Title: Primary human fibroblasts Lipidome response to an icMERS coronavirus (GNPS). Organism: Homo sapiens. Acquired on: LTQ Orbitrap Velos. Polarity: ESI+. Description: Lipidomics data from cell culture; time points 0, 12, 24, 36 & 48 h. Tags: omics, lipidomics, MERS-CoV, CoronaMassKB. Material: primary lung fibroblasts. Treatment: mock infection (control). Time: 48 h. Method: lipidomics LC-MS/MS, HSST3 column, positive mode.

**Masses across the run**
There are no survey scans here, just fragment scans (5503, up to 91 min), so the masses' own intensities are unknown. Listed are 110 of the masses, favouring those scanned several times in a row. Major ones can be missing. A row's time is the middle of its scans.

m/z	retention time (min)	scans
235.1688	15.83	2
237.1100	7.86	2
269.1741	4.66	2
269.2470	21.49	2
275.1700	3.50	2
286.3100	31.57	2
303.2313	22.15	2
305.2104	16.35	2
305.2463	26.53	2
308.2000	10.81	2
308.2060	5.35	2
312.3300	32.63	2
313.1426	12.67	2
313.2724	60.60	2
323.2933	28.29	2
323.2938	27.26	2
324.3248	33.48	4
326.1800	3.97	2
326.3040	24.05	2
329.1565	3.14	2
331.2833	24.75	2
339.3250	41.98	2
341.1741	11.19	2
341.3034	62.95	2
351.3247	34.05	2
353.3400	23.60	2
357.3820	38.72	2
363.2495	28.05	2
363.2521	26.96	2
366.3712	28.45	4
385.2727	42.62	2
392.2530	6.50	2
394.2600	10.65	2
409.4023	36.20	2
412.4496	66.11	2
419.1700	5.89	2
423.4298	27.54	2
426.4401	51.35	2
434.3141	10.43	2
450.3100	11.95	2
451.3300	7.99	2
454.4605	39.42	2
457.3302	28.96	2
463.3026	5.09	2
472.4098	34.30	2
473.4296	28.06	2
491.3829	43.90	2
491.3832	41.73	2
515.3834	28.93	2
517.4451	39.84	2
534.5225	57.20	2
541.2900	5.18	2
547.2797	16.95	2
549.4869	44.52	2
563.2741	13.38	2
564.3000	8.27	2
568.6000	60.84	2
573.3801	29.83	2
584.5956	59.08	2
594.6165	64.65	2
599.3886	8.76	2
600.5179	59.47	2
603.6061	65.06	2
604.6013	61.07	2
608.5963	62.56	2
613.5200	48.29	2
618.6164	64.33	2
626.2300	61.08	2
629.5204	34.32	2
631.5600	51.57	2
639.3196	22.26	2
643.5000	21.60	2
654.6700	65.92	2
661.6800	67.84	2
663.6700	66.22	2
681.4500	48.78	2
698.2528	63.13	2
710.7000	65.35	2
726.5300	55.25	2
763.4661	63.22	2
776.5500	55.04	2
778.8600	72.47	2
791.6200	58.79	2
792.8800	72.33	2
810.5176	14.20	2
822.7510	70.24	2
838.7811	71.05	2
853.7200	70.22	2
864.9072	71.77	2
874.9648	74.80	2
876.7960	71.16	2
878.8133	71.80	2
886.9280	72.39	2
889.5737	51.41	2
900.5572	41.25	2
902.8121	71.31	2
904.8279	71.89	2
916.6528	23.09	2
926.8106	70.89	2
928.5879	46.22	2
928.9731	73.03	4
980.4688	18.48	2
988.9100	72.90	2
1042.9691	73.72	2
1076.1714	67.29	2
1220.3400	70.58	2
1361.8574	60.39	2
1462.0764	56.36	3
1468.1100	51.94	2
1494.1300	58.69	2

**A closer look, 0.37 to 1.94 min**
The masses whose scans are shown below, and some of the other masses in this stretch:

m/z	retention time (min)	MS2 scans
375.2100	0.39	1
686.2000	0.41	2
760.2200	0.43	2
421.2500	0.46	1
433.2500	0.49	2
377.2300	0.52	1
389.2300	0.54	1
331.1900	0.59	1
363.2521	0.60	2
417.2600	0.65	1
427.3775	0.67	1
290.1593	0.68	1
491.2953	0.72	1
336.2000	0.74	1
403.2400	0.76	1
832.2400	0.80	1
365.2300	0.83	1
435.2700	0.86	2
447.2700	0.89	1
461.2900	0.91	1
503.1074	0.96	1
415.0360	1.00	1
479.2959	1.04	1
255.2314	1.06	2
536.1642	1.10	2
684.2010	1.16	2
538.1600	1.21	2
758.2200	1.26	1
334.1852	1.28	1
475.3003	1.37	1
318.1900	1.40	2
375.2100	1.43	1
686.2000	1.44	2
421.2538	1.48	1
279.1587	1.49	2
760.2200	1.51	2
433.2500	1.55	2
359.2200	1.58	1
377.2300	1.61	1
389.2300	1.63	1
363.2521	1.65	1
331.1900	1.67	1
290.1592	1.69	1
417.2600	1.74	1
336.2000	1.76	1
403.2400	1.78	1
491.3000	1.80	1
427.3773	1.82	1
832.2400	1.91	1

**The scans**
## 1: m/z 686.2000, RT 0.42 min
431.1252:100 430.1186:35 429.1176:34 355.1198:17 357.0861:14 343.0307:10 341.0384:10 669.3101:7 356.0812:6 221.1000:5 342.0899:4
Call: Reads as siloxane background ion. A better scan would help confirm this.

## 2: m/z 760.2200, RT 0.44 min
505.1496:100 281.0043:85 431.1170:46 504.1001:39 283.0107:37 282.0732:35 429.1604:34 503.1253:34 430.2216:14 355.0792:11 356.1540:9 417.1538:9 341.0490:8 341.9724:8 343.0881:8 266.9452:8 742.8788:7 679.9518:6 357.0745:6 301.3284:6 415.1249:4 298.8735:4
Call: Reads as siloxane background ion. A better scan would help confirm this.

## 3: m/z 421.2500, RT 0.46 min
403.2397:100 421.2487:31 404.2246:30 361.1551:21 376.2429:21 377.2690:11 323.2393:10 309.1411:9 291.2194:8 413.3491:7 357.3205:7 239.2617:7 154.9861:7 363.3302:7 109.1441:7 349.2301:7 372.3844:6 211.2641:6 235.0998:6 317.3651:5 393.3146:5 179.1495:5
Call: Ion formula probably C23H37N2O3S+.
Annotated peaks:
- 421.2487 C23H37N2O3S+ precursor
- 404.2246 C23H34NO3S+ loss of NH3
- 403.2397 C23H35N2O2S+ loss of H2O
- 349.2301 C20H33N2OS+ loss of C3H4O2
- 323.2393 C20H35OS+ loss of C3H2N2O2
Candidates for C23H36N2O3S [M+H]+, with the chance of each:
- 0.31 CCC1(c2cccc(NS(C)(=O)=O)c2)C2CN(CCCC3(O)CCCCC3)CC21
- 0.69 none of these

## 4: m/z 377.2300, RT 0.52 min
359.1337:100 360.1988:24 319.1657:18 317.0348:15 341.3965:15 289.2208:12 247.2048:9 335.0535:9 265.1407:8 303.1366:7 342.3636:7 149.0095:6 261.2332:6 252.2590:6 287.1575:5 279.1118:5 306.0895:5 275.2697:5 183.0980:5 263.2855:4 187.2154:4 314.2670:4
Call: Ion formula probably C20H34NaO5+. A better scan would help confirm this. Some main peaks are unassigned, so the spectrum may be mixed.

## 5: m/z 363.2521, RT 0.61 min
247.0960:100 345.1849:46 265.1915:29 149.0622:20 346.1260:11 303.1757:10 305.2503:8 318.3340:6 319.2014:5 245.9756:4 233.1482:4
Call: Ion formula C22H35O4+; adduct and structure open. A better scan would help confirm this. Some main peaks are unassigned, so the spectrum may be mixed.

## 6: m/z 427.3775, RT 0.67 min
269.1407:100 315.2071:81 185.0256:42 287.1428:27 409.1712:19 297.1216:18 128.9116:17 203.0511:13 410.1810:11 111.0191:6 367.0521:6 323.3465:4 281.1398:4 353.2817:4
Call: Ion formula probably C26H51O4+. A better scan would help confirm this. Some main peaks are unassigned, so the spectrum may be mixed.

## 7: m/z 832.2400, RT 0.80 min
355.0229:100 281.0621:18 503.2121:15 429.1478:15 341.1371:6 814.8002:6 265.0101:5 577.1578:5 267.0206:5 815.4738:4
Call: Reads as siloxane background ion. A better scan would help confirm this.

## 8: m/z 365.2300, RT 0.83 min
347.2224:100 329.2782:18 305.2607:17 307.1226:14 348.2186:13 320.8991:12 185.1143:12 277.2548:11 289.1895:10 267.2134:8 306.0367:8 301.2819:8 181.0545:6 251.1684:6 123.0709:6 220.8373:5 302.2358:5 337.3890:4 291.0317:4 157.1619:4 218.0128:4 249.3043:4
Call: Tentative formulas, best first: C21H33O5+ 0.43.

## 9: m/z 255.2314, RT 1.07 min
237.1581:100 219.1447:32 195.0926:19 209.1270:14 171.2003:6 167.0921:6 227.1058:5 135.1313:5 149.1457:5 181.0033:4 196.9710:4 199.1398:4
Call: Ion formula probably C16H31O2+. A better scan would help confirm this. Some main peaks are unassigned, so the spectrum may be mixed.

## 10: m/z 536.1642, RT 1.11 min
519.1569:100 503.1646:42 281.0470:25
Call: Reads as siloxane background ion. A better scan would help confirm this.

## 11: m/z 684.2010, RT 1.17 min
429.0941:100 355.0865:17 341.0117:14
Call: Reads as siloxane background ion. A better scan would help confirm this.

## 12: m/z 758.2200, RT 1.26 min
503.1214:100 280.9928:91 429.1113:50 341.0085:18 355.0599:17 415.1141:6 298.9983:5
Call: Reads as siloxane background ion. A better scan would help confirm this.

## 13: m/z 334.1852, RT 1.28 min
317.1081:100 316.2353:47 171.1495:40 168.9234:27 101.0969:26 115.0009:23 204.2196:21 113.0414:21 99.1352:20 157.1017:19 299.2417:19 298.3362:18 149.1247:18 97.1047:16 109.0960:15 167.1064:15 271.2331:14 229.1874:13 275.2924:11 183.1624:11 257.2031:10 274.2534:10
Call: Low-mass fragments fit 171.1495 C9H19N2O+, 157.1017 C12H13+.

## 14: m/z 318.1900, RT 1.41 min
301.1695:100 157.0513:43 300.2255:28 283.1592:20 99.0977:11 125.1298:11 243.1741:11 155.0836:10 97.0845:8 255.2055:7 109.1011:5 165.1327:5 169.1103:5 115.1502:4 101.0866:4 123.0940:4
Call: Ion formula C15H28NO6+; adduct and structure open. A better scan would help confirm this. Some main peaks are unassigned, so the spectrum may be mixed.

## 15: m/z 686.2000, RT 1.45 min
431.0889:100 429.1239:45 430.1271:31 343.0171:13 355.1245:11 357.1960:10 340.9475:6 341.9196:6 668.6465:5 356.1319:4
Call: Reads as siloxane background ion. A better scan would help confirm this.

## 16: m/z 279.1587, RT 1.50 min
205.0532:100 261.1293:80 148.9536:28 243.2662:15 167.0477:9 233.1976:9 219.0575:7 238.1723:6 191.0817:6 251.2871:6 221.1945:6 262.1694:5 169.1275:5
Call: Ion formula C16H23O4+; adduct and structure open. A better scan would help confirm this. Some main peaks are unassigned, so the spectrum may be mixed.

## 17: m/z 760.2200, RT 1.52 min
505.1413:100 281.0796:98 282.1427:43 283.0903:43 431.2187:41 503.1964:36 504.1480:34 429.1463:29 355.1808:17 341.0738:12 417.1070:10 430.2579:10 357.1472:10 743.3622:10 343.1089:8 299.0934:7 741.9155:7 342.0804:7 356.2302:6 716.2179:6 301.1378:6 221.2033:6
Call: Reads as siloxane background ion. A better scan would help confirm this.

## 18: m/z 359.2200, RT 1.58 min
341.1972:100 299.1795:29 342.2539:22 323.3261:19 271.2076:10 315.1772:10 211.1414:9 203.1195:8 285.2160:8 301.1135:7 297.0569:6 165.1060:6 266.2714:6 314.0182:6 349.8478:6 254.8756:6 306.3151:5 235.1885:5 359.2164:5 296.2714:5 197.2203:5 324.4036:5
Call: Ion formula C22H31O4+; adduct and structure open. A better scan would help confirm this. Some main peaks are unassigned, so the spectrum may be mixed.

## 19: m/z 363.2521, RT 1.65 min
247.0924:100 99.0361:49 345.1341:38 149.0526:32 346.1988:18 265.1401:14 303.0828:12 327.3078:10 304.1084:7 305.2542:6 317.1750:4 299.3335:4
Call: Ion formula probably C22H35O4+. A better scan would help confirm this. Some main peaks are unassigned, so the spectrum may be mixed.

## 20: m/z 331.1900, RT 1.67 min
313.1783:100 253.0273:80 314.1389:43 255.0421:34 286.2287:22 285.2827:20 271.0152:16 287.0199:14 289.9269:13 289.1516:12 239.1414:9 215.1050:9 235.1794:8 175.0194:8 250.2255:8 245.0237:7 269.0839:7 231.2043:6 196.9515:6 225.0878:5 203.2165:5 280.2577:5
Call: Ion formula probably C20H27O4+. Some main peaks are unassigned, so the spectrum may be mixed.

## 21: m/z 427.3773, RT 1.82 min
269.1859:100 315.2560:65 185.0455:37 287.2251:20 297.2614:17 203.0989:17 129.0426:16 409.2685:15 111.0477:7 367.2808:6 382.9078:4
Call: Ion formula probably C26H51O4+. A better scan would help confirm this. Some main peaks are unassigned, so the spectrum may be mixed.

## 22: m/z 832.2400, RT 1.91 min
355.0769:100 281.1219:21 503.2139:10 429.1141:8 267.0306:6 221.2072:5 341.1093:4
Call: Reads as siloxane background ion. A better scan would help confirm this.

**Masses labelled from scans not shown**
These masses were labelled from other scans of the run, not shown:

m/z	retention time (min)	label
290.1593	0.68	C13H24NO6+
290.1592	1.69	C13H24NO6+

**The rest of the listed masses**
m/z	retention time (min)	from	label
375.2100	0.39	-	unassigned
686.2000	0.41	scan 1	probably a siloxane background ion
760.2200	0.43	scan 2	probably a siloxane background ion
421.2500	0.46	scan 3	tentatively C23H37N2O3S+
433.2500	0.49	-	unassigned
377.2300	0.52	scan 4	tentatively C20H34NaO5+ (the spectrum may be mixed)
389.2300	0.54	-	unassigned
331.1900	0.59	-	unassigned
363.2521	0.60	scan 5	probably C22H35O4+ (the spectrum may be mixed)
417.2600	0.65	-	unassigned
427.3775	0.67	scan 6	tentatively C26H51O4+ (the spectrum may be mixed)
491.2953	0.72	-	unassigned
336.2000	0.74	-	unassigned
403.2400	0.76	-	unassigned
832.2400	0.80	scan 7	probably a siloxane background ion
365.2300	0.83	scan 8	unassigned
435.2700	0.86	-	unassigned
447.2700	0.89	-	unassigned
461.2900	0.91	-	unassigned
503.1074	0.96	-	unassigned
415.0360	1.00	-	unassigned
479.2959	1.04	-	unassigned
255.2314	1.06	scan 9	tentatively C16H31O2+ (the spectrum may be mixed)
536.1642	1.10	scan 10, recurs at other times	probably a siloxane background ion (perhaps background, or a peak's tail)
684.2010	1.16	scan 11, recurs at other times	probably a siloxane background ion (perhaps background, or a peak's tail)
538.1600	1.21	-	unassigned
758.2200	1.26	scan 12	probably a siloxane background ion
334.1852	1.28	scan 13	unassigned
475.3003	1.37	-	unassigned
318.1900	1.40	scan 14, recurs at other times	probably C15H28NO6+ (the spectrum may be mixed) (perhaps background, or a peak's tail)
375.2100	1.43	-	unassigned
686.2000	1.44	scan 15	probably a siloxane background ion
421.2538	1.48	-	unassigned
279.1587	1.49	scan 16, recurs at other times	probably C16H23O4+ (the spectrum may be mixed) (perhaps background, or a peak's tail)
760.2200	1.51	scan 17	probably a siloxane background ion
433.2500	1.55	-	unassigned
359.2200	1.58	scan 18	probably C22H31O4+ (the spectrum may be mixed)
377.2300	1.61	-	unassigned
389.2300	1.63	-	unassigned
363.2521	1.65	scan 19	tentatively C22H35O4+ (the spectrum may be mixed)
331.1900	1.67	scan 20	tentatively C20H27O4+ (the spectrum may be mixed)
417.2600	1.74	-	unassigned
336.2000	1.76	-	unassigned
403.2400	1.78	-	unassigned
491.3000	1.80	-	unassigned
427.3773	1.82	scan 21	tentatively C26H51O4+ (the spectrum may be mixed)
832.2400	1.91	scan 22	probably a siloxane background ion